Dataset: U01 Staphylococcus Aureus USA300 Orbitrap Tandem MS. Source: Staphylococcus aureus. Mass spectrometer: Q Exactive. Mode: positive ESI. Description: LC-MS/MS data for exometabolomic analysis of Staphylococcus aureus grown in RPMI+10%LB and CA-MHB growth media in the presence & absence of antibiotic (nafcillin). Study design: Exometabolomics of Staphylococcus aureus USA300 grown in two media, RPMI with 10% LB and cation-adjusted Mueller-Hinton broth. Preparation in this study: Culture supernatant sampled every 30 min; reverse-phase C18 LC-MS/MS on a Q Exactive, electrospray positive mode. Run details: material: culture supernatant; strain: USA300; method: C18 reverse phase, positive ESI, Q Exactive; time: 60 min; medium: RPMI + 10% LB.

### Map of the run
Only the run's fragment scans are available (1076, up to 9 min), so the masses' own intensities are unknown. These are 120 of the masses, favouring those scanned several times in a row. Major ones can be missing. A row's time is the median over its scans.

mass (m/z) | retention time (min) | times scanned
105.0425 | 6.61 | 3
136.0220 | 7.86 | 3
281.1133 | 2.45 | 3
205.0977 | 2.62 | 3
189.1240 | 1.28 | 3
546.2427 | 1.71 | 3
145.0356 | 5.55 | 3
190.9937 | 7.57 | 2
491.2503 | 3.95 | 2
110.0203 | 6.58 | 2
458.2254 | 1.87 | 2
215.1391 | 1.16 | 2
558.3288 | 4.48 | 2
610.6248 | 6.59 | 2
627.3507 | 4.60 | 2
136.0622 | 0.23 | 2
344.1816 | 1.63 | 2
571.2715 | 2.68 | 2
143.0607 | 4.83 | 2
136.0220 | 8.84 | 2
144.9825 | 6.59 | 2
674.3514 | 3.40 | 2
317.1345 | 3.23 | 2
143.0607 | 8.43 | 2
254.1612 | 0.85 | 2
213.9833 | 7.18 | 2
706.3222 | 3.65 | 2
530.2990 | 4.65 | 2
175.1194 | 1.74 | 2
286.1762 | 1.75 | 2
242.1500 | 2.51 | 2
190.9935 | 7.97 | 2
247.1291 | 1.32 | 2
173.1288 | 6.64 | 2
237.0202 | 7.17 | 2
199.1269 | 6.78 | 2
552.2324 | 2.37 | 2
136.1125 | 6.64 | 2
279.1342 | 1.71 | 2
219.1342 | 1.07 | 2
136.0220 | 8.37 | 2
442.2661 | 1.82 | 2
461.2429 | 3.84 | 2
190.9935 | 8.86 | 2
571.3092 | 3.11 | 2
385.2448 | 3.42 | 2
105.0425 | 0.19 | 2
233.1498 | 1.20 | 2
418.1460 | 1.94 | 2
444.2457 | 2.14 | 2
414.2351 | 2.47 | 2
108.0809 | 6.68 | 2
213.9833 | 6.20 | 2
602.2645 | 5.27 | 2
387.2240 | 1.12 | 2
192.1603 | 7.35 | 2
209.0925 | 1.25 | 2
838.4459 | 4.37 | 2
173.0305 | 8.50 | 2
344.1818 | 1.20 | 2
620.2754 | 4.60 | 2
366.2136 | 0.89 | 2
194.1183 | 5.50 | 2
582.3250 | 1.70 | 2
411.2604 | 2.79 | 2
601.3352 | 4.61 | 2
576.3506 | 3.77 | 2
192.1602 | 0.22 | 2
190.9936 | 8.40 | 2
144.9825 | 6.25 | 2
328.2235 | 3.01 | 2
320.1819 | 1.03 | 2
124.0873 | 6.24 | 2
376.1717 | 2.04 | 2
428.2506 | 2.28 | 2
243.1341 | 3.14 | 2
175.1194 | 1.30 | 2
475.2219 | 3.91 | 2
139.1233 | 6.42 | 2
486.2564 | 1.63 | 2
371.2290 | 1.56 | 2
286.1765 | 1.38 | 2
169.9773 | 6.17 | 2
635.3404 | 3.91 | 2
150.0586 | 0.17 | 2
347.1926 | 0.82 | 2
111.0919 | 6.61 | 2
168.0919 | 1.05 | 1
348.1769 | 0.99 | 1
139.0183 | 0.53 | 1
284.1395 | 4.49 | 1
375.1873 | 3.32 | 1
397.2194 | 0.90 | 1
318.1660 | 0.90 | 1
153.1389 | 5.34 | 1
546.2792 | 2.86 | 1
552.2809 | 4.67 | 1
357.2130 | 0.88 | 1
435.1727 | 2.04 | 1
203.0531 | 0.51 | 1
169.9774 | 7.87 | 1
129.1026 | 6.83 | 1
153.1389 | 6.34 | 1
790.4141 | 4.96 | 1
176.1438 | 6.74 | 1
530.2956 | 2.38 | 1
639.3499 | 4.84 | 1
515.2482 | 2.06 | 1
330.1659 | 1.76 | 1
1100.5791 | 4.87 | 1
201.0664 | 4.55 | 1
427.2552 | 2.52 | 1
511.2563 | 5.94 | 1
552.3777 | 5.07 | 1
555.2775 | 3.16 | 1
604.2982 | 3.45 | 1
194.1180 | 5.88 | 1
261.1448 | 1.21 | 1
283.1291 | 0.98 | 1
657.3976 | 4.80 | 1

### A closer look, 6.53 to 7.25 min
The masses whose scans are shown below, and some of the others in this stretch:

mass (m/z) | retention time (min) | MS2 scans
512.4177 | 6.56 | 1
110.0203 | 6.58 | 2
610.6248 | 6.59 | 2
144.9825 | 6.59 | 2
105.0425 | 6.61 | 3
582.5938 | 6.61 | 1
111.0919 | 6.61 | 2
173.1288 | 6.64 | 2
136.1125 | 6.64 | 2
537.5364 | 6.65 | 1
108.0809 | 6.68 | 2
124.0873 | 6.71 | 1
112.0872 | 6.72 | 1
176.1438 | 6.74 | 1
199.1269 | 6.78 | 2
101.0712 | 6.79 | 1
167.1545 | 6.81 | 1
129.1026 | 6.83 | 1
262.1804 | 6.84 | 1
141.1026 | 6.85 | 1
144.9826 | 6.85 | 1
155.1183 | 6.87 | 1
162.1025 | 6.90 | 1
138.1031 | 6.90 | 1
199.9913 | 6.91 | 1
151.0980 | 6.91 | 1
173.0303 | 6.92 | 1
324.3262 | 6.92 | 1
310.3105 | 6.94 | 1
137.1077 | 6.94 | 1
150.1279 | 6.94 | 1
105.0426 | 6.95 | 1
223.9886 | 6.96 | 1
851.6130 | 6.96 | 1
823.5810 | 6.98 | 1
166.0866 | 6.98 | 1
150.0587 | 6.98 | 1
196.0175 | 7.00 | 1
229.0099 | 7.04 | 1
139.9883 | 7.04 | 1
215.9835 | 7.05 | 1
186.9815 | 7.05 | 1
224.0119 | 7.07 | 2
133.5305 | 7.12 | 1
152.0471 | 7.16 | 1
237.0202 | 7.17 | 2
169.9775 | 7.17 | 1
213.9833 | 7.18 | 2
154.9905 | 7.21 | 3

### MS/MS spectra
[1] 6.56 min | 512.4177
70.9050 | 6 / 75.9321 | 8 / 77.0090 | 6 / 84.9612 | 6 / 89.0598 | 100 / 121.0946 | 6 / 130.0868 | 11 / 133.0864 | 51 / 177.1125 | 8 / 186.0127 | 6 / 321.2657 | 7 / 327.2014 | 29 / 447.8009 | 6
C26H58NO8+; most likely C26H54O8 as [M+NH4]+. No structure assigned.
Assigned peaks:
  89.0598 = C4H9O2+
  133.0864 = C6H13O3+
  177.1125 = C8H17O4+
  327.2014 = C14H31O8+

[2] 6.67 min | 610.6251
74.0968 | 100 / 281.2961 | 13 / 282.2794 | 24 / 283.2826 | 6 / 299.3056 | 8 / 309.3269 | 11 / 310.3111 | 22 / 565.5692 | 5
Candidate ion formulas, none certain: C38H80N3O2+ 0.84. Top candidate: [M+H]+ of C38H79N3O2. Assuming C38H80N3O2+: fragments: 565.5692 C36H73N2O2+, 310.3111 C20H40NO+, 309.3269 C20H41N2+, 299.3056 C18H39N2O+, 282.2794 C18H36NO+, 281.2961 C18H37N2+, 74.0968 C4H12N+.

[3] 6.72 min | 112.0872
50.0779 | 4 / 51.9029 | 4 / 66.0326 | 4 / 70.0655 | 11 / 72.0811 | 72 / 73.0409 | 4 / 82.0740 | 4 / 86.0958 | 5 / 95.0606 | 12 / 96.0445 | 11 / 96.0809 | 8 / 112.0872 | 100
Tentative composition C5H10N3+. The call may need more than this one scan.
Assigned peaks:
  70.0655 = C4H8N+ loss of CH2N2
  72.0811 = C4H10N+ loss of CN2
  95.0606 = C5H7N2+ loss of NH3
  112.0872 = C5H10N3+ precursor
Structure candidates for C5H9N3 [M+H]+, most likely first:
  2,5-dihydropyrrole-1-carboximidamide, N=C(N)N1CC=CC1: 10%
  Histamine, NCCc1c[nH]cn1: 9%
  not listed: 81%

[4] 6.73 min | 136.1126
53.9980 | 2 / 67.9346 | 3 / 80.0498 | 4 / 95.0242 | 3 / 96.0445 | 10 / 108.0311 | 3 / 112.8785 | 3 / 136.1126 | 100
Tentative composition C9H14N+. This scan alone may not settle the call.

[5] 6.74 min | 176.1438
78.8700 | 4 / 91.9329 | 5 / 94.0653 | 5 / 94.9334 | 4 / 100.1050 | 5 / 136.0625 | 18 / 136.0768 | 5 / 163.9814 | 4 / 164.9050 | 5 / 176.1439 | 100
Tentative composition C12H18N+. This scan alone may not settle the call.

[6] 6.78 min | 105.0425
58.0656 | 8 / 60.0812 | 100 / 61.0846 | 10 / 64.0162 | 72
Tentative composition C4H6N2Na+. This scan alone may not settle the call.

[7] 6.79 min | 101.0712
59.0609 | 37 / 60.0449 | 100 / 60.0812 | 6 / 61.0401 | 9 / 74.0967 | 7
Tentative composition C4H9N2O+.
Assigned peaks:
  59.0609 = C2H7N2+ loss of C2H2O
  60.0449 = C2H6NO+ loss of C2H3N

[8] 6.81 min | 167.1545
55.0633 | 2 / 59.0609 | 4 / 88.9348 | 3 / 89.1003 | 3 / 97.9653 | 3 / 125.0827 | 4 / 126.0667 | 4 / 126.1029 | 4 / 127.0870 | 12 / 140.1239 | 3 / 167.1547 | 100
Fragments with one fitting formula: 59.0609 C2H7N2+.

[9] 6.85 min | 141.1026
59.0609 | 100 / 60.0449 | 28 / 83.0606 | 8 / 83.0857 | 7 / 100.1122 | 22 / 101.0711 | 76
C7H13N2O+; most likely C7H12N2O as [M+H]+. No structure assigned.
Assigned peaks:
  59.0609 = C2H7N2+ loss of C5H6O
  60.0449 = C2H6NO+ loss of C5H7N
  83.0606 = C4H7N2+ loss of C3H6O
  83.0857 = C6H11+ loss of CH2N2O
  101.0711 = C4H9N2O+ loss of C3H4

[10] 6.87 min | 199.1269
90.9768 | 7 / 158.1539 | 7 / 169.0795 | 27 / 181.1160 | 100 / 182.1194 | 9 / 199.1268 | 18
Losses from the precursor: H2O to 181.1160.

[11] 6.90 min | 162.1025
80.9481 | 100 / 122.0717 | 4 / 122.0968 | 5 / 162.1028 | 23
Tentative composition C9H12N3+. This scan alone may not settle the call. Some main peaks are unassigned, so the spectrum may be mixed.

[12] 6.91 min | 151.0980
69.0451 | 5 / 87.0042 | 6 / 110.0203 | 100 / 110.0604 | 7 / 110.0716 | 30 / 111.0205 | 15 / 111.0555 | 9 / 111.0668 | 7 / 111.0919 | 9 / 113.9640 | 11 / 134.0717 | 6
Tentative composition C7H11N4+. Some main peaks are unassigned, so the spectrum may be mixed.

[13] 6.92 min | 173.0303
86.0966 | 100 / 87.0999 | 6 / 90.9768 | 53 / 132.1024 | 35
Unknown.

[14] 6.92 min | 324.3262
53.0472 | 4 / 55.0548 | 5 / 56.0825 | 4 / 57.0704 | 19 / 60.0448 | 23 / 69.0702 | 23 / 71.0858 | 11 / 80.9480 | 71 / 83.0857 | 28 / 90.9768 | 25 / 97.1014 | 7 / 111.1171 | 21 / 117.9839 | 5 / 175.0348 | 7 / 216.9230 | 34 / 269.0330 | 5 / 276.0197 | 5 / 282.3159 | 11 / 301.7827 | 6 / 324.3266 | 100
Losses from the precursor: C2H2O to 282.3159. Fragments with one fitting formula: 111.1171 C8H15+, 97.1014 C7H13+, 83.0857 C6H11+, 71.0858 C5H11+, 69.0702 C5H9+, 60.0448 C2H6NO+, 57.0704 C4H9+, 55.0548 C4H7+.

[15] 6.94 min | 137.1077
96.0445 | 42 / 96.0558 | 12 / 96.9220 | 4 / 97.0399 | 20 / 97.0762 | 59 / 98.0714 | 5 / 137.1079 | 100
Fragments with one fitting formula: 97.0762 C5H9N2+.

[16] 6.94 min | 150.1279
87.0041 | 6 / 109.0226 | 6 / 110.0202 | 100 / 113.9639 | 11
Tentative composition C10H16N+. The call may need more than this one scan. Some main peaks are unassigned, so the spectrum may be mixed.

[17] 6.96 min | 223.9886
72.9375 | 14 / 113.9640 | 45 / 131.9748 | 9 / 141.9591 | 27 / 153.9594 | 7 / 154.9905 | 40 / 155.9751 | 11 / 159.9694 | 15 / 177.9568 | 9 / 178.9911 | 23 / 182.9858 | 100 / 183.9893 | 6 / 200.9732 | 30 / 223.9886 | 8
Likely inorganic or metal-containing ion.

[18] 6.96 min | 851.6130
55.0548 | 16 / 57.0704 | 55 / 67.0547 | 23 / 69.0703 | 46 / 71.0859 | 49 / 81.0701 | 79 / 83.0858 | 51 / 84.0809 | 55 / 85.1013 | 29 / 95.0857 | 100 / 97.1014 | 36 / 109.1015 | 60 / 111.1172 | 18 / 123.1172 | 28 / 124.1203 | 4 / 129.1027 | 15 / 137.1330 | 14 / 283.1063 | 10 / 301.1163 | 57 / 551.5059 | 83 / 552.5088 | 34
Tentative composition C44H88N2O11P+.
Assigned peaks:
  55.0548 = C4H7+
  57.0704 = C4H9+
  67.0547 = C5H7+
  69.0703 = C5H9+
  71.0859 = C5H11+
  81.0701 = C6H9+
  83.0858 = C6H11+
  84.0809 = C5H10N+
  85.1013 = C6H13+
  95.0857 = C7H11+
  97.1014 = C7H13+
  109.1015 = C8H13+
  111.1172 = C8H15+
  123.1172 = C9H15+
  129.1027 = C6H13N2O+
  137.1330 = C10H17+
  283.1063 = C9H20N2O6P+
  301.1163 = C9H22N2O7P+
Structure candidates for C44H87N2O11P [M+H]+, most likely first:
  CCCCCCCCCCCCCCCCC(=O)OCC(COP(=O)(O)OCC(O)COC(=O)C(N)CCCCN)OC(=O)CCCCCCCCCCCCCC: 19%
  CCC(C)CCCCCCCCCCCCC(=O)OCC(COP(=O)(O)OCC(O)COC(=O)C(N)CCCCN)OC(=O)CCCCCCCCCCC(C)CC: 9%
  CCCCCCCCCCCCCCCCC(=O)OC(COC(=O)CCCCCCCCCCCCCC)COP(=O)(O)OCC(O)COC(=O)C(N)CCCCN (in silico): 4%
  CCCCCCCCCCCCCCCC(=O)OCC(COP(=O)(O)OCC(O)COC(=O)C(N)CCCCN)OC(=O)CCCCCCCCCCCCCCC: 4%
  not listed: 64%

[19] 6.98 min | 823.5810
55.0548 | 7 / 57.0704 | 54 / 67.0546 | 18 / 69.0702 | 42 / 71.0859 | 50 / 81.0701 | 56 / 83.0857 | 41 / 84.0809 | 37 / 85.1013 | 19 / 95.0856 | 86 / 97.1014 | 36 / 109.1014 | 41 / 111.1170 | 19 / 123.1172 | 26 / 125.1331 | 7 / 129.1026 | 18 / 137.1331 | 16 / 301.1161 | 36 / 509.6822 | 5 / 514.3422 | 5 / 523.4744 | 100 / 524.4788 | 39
Tentatively CCCCCCCCCCCCCCC(=O)OCC(COP(=O)(O)OCC(O)COC(=O)C(N)CCCCN)OC(=O)CCCCCCCCCCCCCC or a related isomer (C42H83N2O11P, [M+H]+).
Assigned peaks:
  55.0548 = C4H7+
  57.0704 = C4H9+
  67.0546 = C5H7+
  69.0702 = C5H9+
  71.0859 = C5H11+
  81.0701 = C6H9+
  83.0857 = C6H11+
  84.0809 = C5H10N+
  85.1013 = C6H13+
  95.0856 = C7H11+
  97.1014 = C7H13+
  109.1014 = C8H13+
  111.1170 = C8H15+
  123.1172 = C9H15+
  125.1331 = C9H17+
  129.1026 = C6H13N2O+
  137.1331 = C10H17+
  301.1161 = C9H22N2O7P+
Structure candidates for C42H83N2O11P [M+H]+, most likely first:
  CCCCCCCCCCCCCCC(=O)OCC(COP(=O)(O)OCC(O)COC(=O)C(N)CCCCN)OC(=O)CCCCCCCCCCCCCC: 21%
  CC(C)CCCCCCCCCCCC(=O)OCC(COP(=O)(O)OCC(O)COC(=O)C(N)CCCCN)OC(=O)CCCCCCCCCCCC(C)C (in silico): 6%
  not listed: 73%

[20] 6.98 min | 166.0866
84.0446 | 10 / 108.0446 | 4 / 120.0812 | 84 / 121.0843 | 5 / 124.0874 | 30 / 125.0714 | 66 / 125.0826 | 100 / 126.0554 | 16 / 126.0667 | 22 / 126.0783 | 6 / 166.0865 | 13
C9H12NO2+; most likely C9H11NO2 as [M+H]+. No structure assigned.

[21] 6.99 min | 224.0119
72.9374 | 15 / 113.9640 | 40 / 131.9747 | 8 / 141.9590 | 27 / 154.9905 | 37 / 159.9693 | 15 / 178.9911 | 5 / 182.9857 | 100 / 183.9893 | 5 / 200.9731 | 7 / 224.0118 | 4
Likely inorganic or metal-containing ion.

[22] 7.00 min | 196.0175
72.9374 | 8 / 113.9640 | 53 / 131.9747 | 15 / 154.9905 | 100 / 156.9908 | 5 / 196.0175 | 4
Likely inorganic or metal-containing ion.

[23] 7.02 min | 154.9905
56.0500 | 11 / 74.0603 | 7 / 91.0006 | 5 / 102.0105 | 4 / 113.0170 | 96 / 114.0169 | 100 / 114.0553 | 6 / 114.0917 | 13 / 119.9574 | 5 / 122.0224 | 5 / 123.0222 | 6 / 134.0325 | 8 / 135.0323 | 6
Not annotated.

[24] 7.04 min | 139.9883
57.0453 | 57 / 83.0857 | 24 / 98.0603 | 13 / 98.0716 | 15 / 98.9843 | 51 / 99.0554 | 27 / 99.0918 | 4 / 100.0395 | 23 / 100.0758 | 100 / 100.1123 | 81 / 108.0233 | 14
Not annotated.

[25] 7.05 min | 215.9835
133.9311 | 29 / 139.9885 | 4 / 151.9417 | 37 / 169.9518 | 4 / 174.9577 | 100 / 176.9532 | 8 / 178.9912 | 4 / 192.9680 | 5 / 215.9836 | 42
Likely inorganic or metal-containing ion.

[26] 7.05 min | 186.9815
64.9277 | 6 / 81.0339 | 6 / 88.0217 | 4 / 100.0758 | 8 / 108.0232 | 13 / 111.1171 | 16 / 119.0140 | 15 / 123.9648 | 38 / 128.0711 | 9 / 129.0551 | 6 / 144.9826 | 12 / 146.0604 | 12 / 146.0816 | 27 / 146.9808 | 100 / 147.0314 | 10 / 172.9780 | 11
Not annotated.

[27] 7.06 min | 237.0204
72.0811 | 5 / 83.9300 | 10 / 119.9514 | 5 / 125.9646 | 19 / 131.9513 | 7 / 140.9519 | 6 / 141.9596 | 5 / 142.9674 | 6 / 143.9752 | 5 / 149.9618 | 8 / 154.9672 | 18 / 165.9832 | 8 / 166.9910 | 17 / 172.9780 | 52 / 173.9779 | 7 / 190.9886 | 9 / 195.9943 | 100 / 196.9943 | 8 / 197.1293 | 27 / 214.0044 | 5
Likely inorganic or metal-containing ion.

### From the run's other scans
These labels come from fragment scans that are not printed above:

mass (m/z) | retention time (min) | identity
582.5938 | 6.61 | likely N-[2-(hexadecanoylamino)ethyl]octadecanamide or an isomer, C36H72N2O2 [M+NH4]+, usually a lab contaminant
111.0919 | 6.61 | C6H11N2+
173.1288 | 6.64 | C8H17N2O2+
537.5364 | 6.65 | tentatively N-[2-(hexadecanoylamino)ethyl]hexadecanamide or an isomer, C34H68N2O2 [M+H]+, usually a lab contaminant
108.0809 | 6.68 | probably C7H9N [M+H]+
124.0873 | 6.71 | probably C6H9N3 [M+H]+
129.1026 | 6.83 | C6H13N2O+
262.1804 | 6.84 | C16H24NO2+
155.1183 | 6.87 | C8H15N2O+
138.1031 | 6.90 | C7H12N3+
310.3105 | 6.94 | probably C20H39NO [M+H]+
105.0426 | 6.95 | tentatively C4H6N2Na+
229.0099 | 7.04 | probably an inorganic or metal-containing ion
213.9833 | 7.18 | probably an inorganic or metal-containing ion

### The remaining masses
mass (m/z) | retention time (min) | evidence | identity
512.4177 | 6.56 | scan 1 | probably C26H54O8 [M+NH4]+
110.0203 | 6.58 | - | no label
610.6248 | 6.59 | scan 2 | no label
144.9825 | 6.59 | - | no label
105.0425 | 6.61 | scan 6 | tentatively C4H6N2Na+
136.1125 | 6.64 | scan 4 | tentatively C9H14N+
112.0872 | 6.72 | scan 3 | tentatively C5H10N3+
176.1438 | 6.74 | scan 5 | tentatively C12H18N+
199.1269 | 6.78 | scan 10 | no label
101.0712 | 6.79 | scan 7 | tentatively C4H9N2O+
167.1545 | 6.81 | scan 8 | no label
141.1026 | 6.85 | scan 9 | probably C7H12N2O [M+H]+
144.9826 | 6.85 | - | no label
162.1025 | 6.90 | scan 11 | tentatively C9H12N3+ (the spectrum may be mixed)
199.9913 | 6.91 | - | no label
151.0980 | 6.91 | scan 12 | tentatively C7H11N4+ (the spectrum may be mixed)
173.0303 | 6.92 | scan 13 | no label
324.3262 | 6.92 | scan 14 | no label
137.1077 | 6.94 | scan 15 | no label
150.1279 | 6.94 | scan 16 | tentatively C10H16N+ (the spectrum may be mixed)
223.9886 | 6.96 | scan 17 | probably an inorganic or metal-containing ion
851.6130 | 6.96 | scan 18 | tentatively C44H88N2O11P+
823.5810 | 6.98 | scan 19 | tentatively CCCCCCCCCCCCCCC(=O)OCC(COP(=O)(O)OCC(O)COC(=O)C(N)CCCCN)OC(=O)CCCCCCCCCCCCCC or an isomer, C42H83N2O11P [M+H]+
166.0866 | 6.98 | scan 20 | probably C9H11NO2 [M+H]+
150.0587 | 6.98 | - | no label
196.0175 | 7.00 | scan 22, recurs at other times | probably an inorganic or metal-containing ion (perhaps background, or a peak's tail)
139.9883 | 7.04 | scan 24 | no label
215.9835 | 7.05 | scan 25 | probably an inorganic or metal-containing ion
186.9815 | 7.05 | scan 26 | no label
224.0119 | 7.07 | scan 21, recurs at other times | probably an inorganic or metal-containing ion (perhaps background, or a peak's tail)
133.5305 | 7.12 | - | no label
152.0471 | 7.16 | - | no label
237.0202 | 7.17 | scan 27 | probably an inorganic or metal-containing ion
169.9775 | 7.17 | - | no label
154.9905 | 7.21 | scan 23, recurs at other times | no label (perhaps background, or a peak's tail)